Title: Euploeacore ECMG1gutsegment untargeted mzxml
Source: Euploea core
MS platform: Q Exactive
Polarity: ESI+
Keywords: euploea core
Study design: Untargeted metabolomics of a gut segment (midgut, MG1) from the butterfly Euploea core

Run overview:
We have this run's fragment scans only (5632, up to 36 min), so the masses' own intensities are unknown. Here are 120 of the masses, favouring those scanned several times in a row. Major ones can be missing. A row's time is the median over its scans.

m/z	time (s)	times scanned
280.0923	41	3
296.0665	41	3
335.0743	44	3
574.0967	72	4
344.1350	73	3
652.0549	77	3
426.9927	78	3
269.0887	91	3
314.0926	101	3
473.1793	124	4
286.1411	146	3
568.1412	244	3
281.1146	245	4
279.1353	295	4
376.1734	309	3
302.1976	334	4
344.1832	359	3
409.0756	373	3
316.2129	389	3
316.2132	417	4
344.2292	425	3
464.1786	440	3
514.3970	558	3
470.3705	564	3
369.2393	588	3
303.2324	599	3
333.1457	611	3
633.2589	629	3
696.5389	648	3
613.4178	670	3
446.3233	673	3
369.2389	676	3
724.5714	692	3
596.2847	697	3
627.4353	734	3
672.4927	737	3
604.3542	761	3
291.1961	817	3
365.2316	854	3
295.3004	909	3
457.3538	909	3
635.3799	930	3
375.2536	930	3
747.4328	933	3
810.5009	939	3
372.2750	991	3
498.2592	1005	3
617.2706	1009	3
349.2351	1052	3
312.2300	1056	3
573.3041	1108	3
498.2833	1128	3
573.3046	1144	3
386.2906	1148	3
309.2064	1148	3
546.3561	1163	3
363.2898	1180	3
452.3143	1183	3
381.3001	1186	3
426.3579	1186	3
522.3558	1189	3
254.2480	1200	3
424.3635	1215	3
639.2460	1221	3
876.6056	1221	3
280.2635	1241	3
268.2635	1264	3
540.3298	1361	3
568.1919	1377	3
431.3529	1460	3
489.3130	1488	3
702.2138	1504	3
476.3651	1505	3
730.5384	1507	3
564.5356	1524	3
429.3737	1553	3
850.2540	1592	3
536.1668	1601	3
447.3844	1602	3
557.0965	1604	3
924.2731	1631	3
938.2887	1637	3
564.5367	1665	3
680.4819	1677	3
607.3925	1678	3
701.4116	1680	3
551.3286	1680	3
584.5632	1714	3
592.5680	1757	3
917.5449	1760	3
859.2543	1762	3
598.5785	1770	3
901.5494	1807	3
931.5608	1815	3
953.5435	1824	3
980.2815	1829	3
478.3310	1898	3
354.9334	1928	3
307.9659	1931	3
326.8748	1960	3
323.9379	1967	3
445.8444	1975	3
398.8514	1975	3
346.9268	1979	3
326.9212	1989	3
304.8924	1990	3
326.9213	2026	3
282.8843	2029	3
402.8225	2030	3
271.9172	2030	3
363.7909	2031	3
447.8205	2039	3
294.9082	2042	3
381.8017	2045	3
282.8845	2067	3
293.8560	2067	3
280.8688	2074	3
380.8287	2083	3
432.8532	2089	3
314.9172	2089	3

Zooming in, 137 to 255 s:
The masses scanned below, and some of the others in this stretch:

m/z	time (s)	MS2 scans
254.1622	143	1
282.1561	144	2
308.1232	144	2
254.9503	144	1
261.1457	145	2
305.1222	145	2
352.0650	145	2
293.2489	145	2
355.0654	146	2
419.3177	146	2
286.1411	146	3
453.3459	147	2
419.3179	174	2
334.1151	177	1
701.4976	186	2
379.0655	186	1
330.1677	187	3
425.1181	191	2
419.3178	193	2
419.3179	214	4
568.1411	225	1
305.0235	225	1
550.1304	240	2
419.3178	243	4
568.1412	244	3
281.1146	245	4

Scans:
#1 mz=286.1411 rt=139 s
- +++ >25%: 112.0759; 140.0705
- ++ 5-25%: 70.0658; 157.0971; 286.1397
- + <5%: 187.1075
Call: C12H20N3O5+; most likely C12H19N3O5 as [M+H]+. No structure assigned. Confidence 0.99. Likely class: Carboxylic acids and derivatives.
Chance of each structure for C12H19N3O5 [M+H]+: 0.15 CC(=O)N1CCCC1C(=O)NC(CCC(N)=O)C(=O)O (in silico); 0.85 not listed
Peak formulas, by exact mass: 286.1397: C12H20N3O5+ (precursor); 187.1075: C8H15N2O3+ loss of C4H5NO2; 157.0971: C7H13N2O2+; 140.0705: C7H10NO2+; 112.0759: C6H10NO+; 70.0658: C4H8N+

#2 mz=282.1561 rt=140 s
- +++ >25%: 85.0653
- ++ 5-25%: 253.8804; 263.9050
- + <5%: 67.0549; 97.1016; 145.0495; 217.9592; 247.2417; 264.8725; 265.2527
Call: By mass alone: 85.0653 C5H9O+. Tentative formulas, best first: C11H24NO7+ 0.24; C12H28NO2S2+ 0.10. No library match.

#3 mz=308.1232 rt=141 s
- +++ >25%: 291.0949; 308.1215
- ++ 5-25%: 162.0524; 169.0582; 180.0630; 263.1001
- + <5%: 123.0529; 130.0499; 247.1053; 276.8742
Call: Comes out with scan 1, and together they fit one molecule, C12H19N3O5, as [M+H]+ there and [M+Na]+ here. That would make the ion C12H19N3NaO5+.
Chance of each structure for C12H19N3O5 [M+Na]+: 0.20 CC(=O)N1CCCC1C(=O)NC(CCC(N)=O)C(=O)O (in silico); 0.80 not listed
Peak formulas, by exact mass: 308.1215: C12H19N3NaO5+ (precursor); 291.0949: C12H16N2NaO5+ loss of NH3; 263.1001: C11H16N2NaO4+ loss of CH3NO; 247.1053: C11H16N2NaO3+ loss of CH3NO2; 180.0630: C7H11NNaO3+; 169.0582: C5H10N2NaO3+; 162.0524: C7H9NNaO2+; 130.0499: C5H8NO3+; 123.0529: C4H8N2NaO+

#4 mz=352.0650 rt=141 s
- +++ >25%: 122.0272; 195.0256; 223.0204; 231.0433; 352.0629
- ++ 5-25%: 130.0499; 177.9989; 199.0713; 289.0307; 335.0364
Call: Ion formula C11H18N3O6S2+; adduct and structure open. Confidence 0.99. Likely class: Carboxylic acids and derivatives.
Chance of each structure: 0.18 NC(CCC(=O)NC(CSSCC(N)C(=O)O)C(=O)O)C(=O)O as [M+H-H2O]+; 0.08 NC(CCC(=O)NC1CSSCC(C(=O)O)NC1=O)C(=O)O as [M+H]+; 0.74 not listed
Peak formulas, by exact mass: 352.0629: C11H18N3O6S2+ (precursor); 335.0364: C11H15N2O6S2+ loss of NH3; 289.0307: C10H13N2O4S2+ loss of CH5NO2; 231.0433: C8H11N2O4S+; 223.0204: C6H11N2O3S2+; 199.0713: C8H11N2O4+; 195.0256: C5H11N2O2S2+; 177.9989: C5H8NO2S2+; 130.0499: C5H8NO3+; 122.0272: C3H8NO2S+

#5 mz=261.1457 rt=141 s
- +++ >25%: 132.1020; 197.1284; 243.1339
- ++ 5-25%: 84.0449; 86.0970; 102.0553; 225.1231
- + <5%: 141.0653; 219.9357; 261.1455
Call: C11H21N2O5+; most likely C11H20N2O5 as [M+H]+. No structure assigned. Confidence 0.98. Likely class: Carboxylic acids and derivatives.
Chance of each structure for C11H20N2O5 [M+H]+: 0.34 Glu-Leu, CC(C)CC(NC(=O)C(N)CCC(=O)O)C(=O)O; 0.05 glutamylisoleucine, CCC(C)C(NC(=O)C(N)CCC(=O)O)C(=O)O; 0.61 not listed
Peak formulas, by exact mass: 261.1455: C11H21N2O5+ (precursor); 243.1339: C11H19N2O4+ loss of H2O; 225.1231: C11H17N2O3+ loss of 2 H2O; 197.1284: C10H17N2O2+ loss of CH2O2 + H2O; 132.1020: C6H14NO2+; 102.0553: C4H8NO2+; 86.0970: C5H12N+; 84.0449: C4H6NO+

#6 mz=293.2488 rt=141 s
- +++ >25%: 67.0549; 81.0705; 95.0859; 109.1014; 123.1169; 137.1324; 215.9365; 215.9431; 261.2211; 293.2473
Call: C19H33O2+; most likely C19H32O2 as [M+H]+. No structure assigned. Confidence 0.89. Likely class: Fatty Acyls.
Peak formulas, by exact mass: 293.2473: C19H33O2+ (precursor); 261.2211: C18H29O+ loss of CH4O; 137.1324: C10H17+; 123.1169: C9H15+; 109.1014: C8H13+; 95.0859: C7H11+; 81.0705: C6H9+; 67.0549: C5H7+

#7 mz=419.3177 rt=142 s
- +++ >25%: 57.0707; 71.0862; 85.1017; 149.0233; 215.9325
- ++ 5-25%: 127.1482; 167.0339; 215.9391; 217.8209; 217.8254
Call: C26H43O4+; most likely C26H42O4 as [M+H]+. No structure assigned. Confidence 0.73. Likely class: Benzene and substituted derivatives.
Chance of each structure for C26H42O4 [M+H]+: 0.26 Maxacalcitol, C=C1C(=CC=C2CCCC3(C)C2CCC3C(C)OCCC(C)(C)O)CC(O)CC1O; 0.11 Diisononyl phthalate, CC(C)CCCCCCOC(=O)c1ccccc1C(=O)OCCCCCCC(C)C; 0.09 bis(4,5,5-trimethylhexyl) benzene-1,2-dicarboxylate, CC(CCCOC(=O)c1ccccc1C(=O)OCCCC(C)C(C)(C)C)C(C)(C)C; 0.04 Octyl decyl phthalate, CCCCCCCCCCOC(=O)c1ccccc1C(=O)OCCCCCCCC; 0.04 bis(4,6-dimethylheptyl) benzene-1,2-dicarboxylate, CC(C)CC(C)CCCOC(=O)c1ccccc1C(=O)OCCCC(C)CC(C)C; 0.46 not listed
Peak formulas, by exact mass: 167.0339: C8H7O4+; 149.0233: C8H5O3+; 127.1482: C9H19+; 85.1017: C6H13+; 71.0862: C5H11+; 57.0707: C4H9+

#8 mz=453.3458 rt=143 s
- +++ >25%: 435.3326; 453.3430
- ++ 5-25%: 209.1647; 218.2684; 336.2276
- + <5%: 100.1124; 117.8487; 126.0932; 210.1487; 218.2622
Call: By mass alone: 100.1124 C6H14N+. Formula: undetermined. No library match.

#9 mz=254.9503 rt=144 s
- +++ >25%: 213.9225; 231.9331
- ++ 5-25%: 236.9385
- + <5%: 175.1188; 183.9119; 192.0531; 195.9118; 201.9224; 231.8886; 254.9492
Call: Likely inorganic or metal-containing ion. Confidence 0.80.

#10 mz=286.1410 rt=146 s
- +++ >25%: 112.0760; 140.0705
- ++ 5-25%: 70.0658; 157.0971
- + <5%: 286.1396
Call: C12H20N3O5+; most likely C12H19N3O5 as [M+H]+. No structure assigned. Confidence 0.99. Likely class: Carboxylic acids and derivatives.
Chance of each structure for C12H19N3O5 [M+H]+: 0.15 CC(=O)N1CCCC1C(=O)NC(CCC(N)=O)C(=O)O (in silico); 0.85 not listed
Peak formulas, by exact mass: 286.1396: C12H20N3O5+ (precursor); 157.0971: C7H13N2O2+; 140.0705: C7H10NO2+; 112.0760: C6H10NO+; 70.0658: C4H8N+

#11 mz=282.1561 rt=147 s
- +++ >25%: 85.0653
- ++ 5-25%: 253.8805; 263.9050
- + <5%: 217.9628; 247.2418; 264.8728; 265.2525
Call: By mass alone: 85.0653 C5H9O+. Tentative formulas, best first: C11H24NO7+ 0.14. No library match.

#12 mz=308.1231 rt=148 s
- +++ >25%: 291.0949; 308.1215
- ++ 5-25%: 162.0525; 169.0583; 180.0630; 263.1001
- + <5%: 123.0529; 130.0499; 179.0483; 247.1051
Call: Elutes with scan 1, and together they fit one molecule, C12H19N3O5, as [M+H]+ there and [M+Na]+ here. The ion is then C12H19N3NaO5+.
Chance of each structure for C12H19N3O5 [M+Na]+: 0.20 CC(=O)N1CCCC1C(=O)NC(CCC(N)=O)C(=O)O (in silico); 0.80 not listed
Peak formulas, by exact mass: 308.1215: C12H19N3NaO5+ (precursor); 291.0949: C12H16N2NaO5+ loss of NH3; 263.1001: C11H16N2NaO4+ loss of CH3NO; 247.1051: C11H16N2NaO3+ loss of CH3NO2; 180.0630: C7H11NNaO3+; 169.0583: C5H10N2NaO3+; 162.0525: C7H9NNaO2+; 130.0499: C5H8NO3+; 123.0529: C4H8N2NaO+

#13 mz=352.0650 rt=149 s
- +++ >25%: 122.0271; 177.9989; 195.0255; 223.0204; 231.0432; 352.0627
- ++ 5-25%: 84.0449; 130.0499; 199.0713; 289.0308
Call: Ion formula C11H18N3O6S2+; adduct and structure open. Confidence 0.99. Likely class: Carboxylic acids and derivatives.
Chance of each structure: 0.18 NC(CCC(=O)NC(CSSCC(N)C(=O)O)C(=O)O)C(=O)O as [M+H-H2O]+; 0.08 NC(CCC(=O)NC1CSSCC(C(=O)O)NC1=O)C(=O)O as [M+H]+; 0.74 not listed
Peak formulas, by exact mass: 352.0627: C11H18N3O6S2+ (precursor); 289.0308: C10H13N2O4S2+ loss of CH5NO2; 231.0432: C8H11N2O4S+; 223.0204: C6H11N2O3S2+; 199.0713: C8H11N2O4+; 195.0255: C5H11N2O2S2+; 177.9989: C5H8NO2S2+; 130.0499: C5H8NO3+; 122.0271: C3H8NO2S+; 84.0449: C4H6NO+

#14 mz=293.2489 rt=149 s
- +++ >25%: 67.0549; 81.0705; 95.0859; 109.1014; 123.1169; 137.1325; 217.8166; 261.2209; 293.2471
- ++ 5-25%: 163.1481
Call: C19H33O2+; most likely C19H32O2 as [M+H]+. No structure assigned. Confidence 0.89. Likely class: Fatty Acyls.
Peak formulas, by exact mass: 293.2471: C19H33O2+ (precursor); 261.2209: C18H29O+ loss of CH4O; 163.1481: C12H19+; 137.1325: C10H17+; 123.1169: C9H15+; 109.1014: C8H13+; 95.0859: C7H11+; 81.0705: C6H9+; 67.0549: C5H7+

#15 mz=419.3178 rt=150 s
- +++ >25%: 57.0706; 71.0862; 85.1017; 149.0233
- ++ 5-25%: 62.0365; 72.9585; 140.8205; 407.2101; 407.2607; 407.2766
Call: C26H43O4+; most likely C26H42O4 as [M+H]+. No structure assigned. Confidence 0.94. Likely class: Benzene and substituted derivatives.
Peak formulas, by exact mass: 149.0233: C8H5O3+; 85.1017: C6H13+; 71.0862: C5H11+; 57.0706: C4H9+

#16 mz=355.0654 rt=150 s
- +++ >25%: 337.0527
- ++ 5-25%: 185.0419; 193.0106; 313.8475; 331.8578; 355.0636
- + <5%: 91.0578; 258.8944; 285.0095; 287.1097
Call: Tentative formulas, best first: C13H16NaO10+ 0.16. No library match.

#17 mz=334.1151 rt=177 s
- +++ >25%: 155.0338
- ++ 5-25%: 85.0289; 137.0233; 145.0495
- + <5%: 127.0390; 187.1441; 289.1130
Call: C13H20NO9+; most likely C13H16O9 as [M+NH4]+. No structure assigned. Confidence 0.97.
Chance of each structure for C13H16O9 [M+NH4]+: 0.04 2,3-dihydroxybenzoic acid 3-O-glucoside, O=C(O)c1cccc(OC2OC(CO)C(O)C(O)C2O)c1O; 0.03 2,5-dihydroxybenzoic acid 2-O-glucoside, O=C(O)c1cc(O)ccc1OC1OC(CO)C(O)C(O)C1O; 0.03 gentisic acid 5-O-beta-glucoside, O=C(O)c1cc(OC2OC(CO)C(O)C(O)C2O)ccc1O; 0.90 not listed
Peak formulas, by exact mass: 155.0338: C7H7O4+; 145.0495: C6H9O4+; 137.0233: C7H5O3+; 127.0390: C6H7O3+; 85.0289: C4H5O2+

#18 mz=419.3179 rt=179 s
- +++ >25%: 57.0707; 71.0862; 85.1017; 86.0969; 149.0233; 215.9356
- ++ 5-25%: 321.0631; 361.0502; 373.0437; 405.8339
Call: By mass alone: 86.0969 C5H12N+, 85.1017 C6H13+, 71.0862 C5H11+, 57.0707 C4H9+. Commonly read as 86.0969 (leucine or isoleucine immonium), though other structures fit. Formula: undetermined. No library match.

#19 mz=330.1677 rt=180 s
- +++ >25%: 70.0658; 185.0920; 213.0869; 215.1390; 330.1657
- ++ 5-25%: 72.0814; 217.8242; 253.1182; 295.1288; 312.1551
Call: [M+H]+ of C14H23N3O6; a weak lead is Asp-Pro-Val, CC(C)C(NC(=O)C1CCCN1C(=O)C(N)CC(=O)O)C(=O)O or something close to it. Confidence 0.64. Likely class: Carboxylic acids and derivatives.
Peak formulas, by exact mass: 330.1657: C14H24N3O6+ (precursor); 312.1551: C14H22N3O5+ loss of H2O; 295.1288: C14H19N2O5+ loss of H2O + NH3; 253.1182: C12H17N2O4+ loss of C2H7NO2; 215.1390: C10H19N2O3+; 213.0869: C9H13N2O4+; 185.0920: C8H13N2O3+; 72.0814: C4H10N+; 70.0658: C4H8N+

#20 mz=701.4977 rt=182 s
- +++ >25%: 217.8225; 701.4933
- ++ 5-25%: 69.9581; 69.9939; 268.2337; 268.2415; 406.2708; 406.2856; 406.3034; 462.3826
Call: Formula: undetermined. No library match.

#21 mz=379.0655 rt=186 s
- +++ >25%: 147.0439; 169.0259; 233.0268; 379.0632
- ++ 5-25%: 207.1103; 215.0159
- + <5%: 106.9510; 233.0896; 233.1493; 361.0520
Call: Tentatively Coumaroyl + C6H9O8, O=C(C=Cc1ccc(O)cc1)OC(C(=O)O)C(O)C(O)C(O)C(=O)O (C15H16O10, [M+Na]+). Confidence 0.65.
Chance of each structure for C15H16O10 [M+Na]+: 0.65 Coumaroyl + C6H9O8, O=C(C=Cc1ccc(O)cc1)OC(C(=O)O)C(O)C(O)C(O)C(=O)O; 0.35 not listed
Peak formulas, by exact mass: 379.0632: C15H16NaO10+ (precursor); 361.0520: C15H14NaO9+ loss of H2O; 233.0268: C6H10NaO8+; 215.0159: C6H8NaO7+; 169.0259: C9H6NaO2+; 147.0439: C9H7O2+

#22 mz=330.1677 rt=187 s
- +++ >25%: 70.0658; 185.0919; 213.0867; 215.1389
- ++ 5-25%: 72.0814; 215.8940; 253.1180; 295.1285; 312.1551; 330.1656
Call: [M+H]+ of C14H23N3O6; a weak lead is Asp-Pro-Val, CC(C)C(NC(=O)C1CCCN1C(=O)C(N)CC(=O)O)C(=O)O or something close to it. Confidence 0.65. Likely class: Carboxylic acids and derivatives.
Peak formulas, by exact mass: 330.1656: C14H24N3O6+ (precursor); 312.1551: C14H22N3O5+ loss of H2O; 295.1285: C14H19N2O5+ loss of H2O + NH3; 253.1180: C12H17N2O4+ loss of C2H7NO2; 215.1389: C10H19N2O3+; 213.0867: C9H13N2O4+; 185.0919: C8H13N2O3+; 72.0814: C4H10N+; 70.0658: C4H8N+

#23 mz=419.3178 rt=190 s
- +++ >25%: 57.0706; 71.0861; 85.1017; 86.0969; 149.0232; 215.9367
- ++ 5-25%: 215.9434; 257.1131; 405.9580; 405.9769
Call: By mass alone: 86.0969 C5H12N+, 85.1017 C6H13+, 71.0861 C5H11+, 57.0706 C4H9+. Commonly read as 86.0969 (leucine or isoleucine immonium), though other structures fit. Formula: undetermined. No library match.

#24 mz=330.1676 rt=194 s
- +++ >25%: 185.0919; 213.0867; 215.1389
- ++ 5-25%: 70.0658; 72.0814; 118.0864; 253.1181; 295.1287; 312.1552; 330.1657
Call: [M+H]+ of C14H23N3O6; a weak lead is Asp-Pro-Val, CC(C)C(NC(=O)C1CCCN1C(=O)C(N)CC(=O)O)C(=O)O or something close to it. Confidence 0.65. Likely class: Carboxylic acids and derivatives.
Peak formulas, by exact mass: 330.1657: C14H24N3O6+ (precursor); 312.1552: C14H22N3O5+ loss of H2O; 295.1287: C14H19N2O5+ loss of H2O + NH3; 253.1181: C12H17N2O4+ loss of C2H7NO2; 215.1389: C10H19N2O3+; 213.0867: C9H13N2O4+; 185.0919: C8H13N2O3+; 118.0864: C5H12NO2+; 72.0814: C4H10N+; 70.0658: C4H8N+

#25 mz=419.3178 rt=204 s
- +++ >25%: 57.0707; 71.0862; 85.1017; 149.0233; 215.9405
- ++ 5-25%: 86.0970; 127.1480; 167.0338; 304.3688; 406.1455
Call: C26H43O4+; most likely C26H42O4 as [M+H]+. No structure assigned. Confidence 0.89. Likely class: Benzene and substituted derivatives.
Peak formulas, by exact mass: 167.0338: C8H7O4+; 149.0233: C8H5O3+; 127.1480: C9H19+; 85.1017: C6H13+; 71.0862: C5H11+; 57.0707: C4H9+

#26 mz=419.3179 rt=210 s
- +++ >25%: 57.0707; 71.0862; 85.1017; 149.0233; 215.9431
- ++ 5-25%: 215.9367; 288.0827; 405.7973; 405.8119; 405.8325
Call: By mass alone: 85.1017 C6H13+, 71.0862 C5H11+, 57.0707 C4H9+. Formula: undetermined. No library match.

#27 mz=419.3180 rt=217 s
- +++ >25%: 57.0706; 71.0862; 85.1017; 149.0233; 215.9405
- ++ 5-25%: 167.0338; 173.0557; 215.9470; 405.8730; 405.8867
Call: By mass alone: 173.0557 C6H9N2O4+, 85.1017 C6H13+, 71.0862 C5H11+, 57.0706 C4H9+. Formula: undetermined. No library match.

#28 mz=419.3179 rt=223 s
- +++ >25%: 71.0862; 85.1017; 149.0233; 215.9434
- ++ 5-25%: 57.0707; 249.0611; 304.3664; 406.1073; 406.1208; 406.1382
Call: By mass alone: 85.1017 C6H13+, 71.0862 C5H11+, 57.0707 C4H9+. Formula: undetermined. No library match.

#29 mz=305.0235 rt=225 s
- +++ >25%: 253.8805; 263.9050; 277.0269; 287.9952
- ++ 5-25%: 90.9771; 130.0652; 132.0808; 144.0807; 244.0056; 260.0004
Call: Probably not a sample metabolite as such: iron adduct ion, FeC12H13N2O4+. Confidence 0.62.

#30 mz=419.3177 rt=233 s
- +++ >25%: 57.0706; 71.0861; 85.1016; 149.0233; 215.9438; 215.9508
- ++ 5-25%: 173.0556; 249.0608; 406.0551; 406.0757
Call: By mass alone: 173.0556 C6H9N2O4+, 85.1016 C6H13+, 71.0861 C5H11+, 57.0706 C4H9+. Tentative formulas, best first: C26H43O4+ 0.28. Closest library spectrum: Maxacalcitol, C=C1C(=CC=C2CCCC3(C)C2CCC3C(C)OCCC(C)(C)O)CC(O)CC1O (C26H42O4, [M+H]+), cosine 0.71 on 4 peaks; too weak to name it.

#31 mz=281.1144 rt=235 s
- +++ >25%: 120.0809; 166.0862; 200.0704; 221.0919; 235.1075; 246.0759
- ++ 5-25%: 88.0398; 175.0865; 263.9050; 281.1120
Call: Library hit: Asp-Phe; C13H16N2O5; [M+H]+; NC(CC(=O)O)C(=O)NC(Cc1ccccc1)C(=O)O. Compound class: Carboxylic acids and derivatives.
Peak formulas, by exact mass: 281.1120: C13H17N2O5+ (precursor); 246.0759: C13H12NO4+ loss of H2O + NH3; 235.1075: C12H15N2O3+ loss of CH2O2; 221.0919: C11H13N2O3+ loss of C2H4O2; 200.0704: C12H10NO2+; 175.0865: C10H11N2O+; 166.0862: C9H12NO2+; 120.0809: C8H10N+ phenylalanine immonium; 88.0398: C3H6NO2+

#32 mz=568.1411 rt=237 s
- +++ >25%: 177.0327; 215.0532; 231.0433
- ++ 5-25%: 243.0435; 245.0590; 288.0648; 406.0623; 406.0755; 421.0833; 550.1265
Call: Ion C25H20F2N7O7+; neutral C25H19F2N7O7, RDBE 19; structure open.
Peak formulas, by exact mass: 550.1265: C25H18F2N7O6+ loss of H2O

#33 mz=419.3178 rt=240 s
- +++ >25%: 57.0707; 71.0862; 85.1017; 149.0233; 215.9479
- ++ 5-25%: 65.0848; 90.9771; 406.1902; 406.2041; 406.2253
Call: C26H43O4+; most likely C26H42O4 as [M+H]+. No structure assigned. This scan alone may not settle the call. Confidence 0.79.
Chance of each structure for C26H42O4 [M+H]+: 0.19 Maxacalcitol, C=C1C(=CC=C2CCCC3(C)C2CCC3C(C)OCCC(C)(C)O)CC(O)CC1O; 0.05 Diisononyl phthalate, CC(C)CCCCCCOC(=O)c1ccccc1C(=O)OCCCCCCC(C)C; 0.03 Octyl decyl phthalate, CCCCCCCCCCOC(=O)c1ccccc1C(=O)OCCCCCCCC; 0.73 not listed
Peak formulas, by exact mass: 149.0233: C8H5O3+; 85.1017: C6H13+; 71.0862: C5H11+; 57.0707: C4H9+

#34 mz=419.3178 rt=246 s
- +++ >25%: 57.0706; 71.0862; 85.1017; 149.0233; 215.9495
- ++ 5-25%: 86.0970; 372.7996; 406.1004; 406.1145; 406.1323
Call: C26H43O4+; most likely C26H42O4 as [M+H]+. No structure assigned. Confidence 0.88. Likely class: Benzene and substituted derivatives.
Chance of each structure for C26H42O4 [M+H]+: 0.26 Maxacalcitol, C=C1C(=CC=C2CCCC3(C)C2CCC3C(C)OCCC(C)(C)O)CC(O)CC1O; 0.08 Diisononyl phthalate, CC(C)CCCCCCOC(=O)c1ccccc1C(=O)OCCCCCCC(C)C; 0.04 Octyl decyl phthalate, CCCCCCCCCCOC(=O)c1ccccc1C(=O)OCCCCCCCC; 0.62 not listed
Peak formulas, by exact mass: 149.0233: C8H5O3+; 85.1017: C6H13+; 71.0862: C5H11+; 57.0706: C4H9+

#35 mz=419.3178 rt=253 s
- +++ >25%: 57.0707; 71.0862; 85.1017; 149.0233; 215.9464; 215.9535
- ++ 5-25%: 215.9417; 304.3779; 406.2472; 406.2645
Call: C26H43O4+; most likely C26H42O4 as [M+H]+. No structure assigned. Confidence 0.81. Likely class: Benzene and substituted derivatives. This scan alone may not settle the call.
Chance of each structure for C26H42O4 [M+H]+: 0.21 Maxacalcitol, C=C1C(=CC=C2CCCC3(C)C2CCC3C(C)OCCC(C)(C)O)CC(O)CC1O; 0.06 Diisononyl phthalate, CC(C)CCCCCCOC(=O)c1ccccc1C(=O)OCCCCCCC(C)C; 0.04 Octyl decyl phthalate, CCCCCCCCCCOC(=O)c1ccccc1C(=O)OCCCCCCCC; 0.69 not listed
Peak formulas, by exact mass: 149.0233: C8H5O3+; 85.1017: C6H13+; 71.0862: C5H11+; 57.0707: C4H9+

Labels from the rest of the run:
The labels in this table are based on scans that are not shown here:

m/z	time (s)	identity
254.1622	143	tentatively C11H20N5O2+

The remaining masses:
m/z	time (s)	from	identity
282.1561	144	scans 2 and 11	not assigned
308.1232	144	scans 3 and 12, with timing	probably [M+Na]+ of the molecule that gives 286.1411 (C12H19N3O5)
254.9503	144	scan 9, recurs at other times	probably an inorganic or metal-containing ion (perhaps background, or a peak's tail)
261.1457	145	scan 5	probably C11H20N2O5 [M+H]+
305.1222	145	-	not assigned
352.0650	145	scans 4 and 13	C11H18N3O6S2+
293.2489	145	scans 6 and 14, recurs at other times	probably C19H32O2 [M+H]+ (perhaps background, or a peak's tail)
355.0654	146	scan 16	not assigned
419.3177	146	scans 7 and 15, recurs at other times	probably C26H42O4 [M+H]+ (perhaps background, or a peak's tail)
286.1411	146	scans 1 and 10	probably C12H19N3O5 [M+H]+
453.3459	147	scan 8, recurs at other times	not assigned (perhaps background, or a peak's tail)
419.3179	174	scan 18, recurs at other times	not assigned (perhaps background, or a peak's tail)
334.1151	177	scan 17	probably C13H16O9 [M+NH4]+
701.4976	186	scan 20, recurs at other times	not assigned (perhaps background, or a peak's tail)
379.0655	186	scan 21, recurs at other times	tentatively Coumaroyl + C6H9O8, C15H16O10 [M+Na]+ (perhaps background, or a peak's tail)
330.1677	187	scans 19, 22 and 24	tentatively Asp-Pro-Val or an isomer, C14H23N3O6 [M+H]+
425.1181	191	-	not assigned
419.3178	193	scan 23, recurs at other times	not assigned (perhaps background, or a peak's tail)
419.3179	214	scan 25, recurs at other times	probably C26H42O4 [M+H]+ (perhaps background, or a peak's tail)
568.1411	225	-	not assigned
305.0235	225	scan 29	probably an iron adduct ion
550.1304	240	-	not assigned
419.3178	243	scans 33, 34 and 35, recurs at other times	probably C26H42O4 [M+H]+ (perhaps background, or a peak's tail)
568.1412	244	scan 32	C25H20F2N7O7+
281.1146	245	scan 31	putatively Asp-Phe, C13H16N2O5 [M+H]+

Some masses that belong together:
- At 146 s, 2 masses probably come from one molecule, C12H19N3O5: 286.1411 [M+H]+ and 308.1232 [M+Na]+.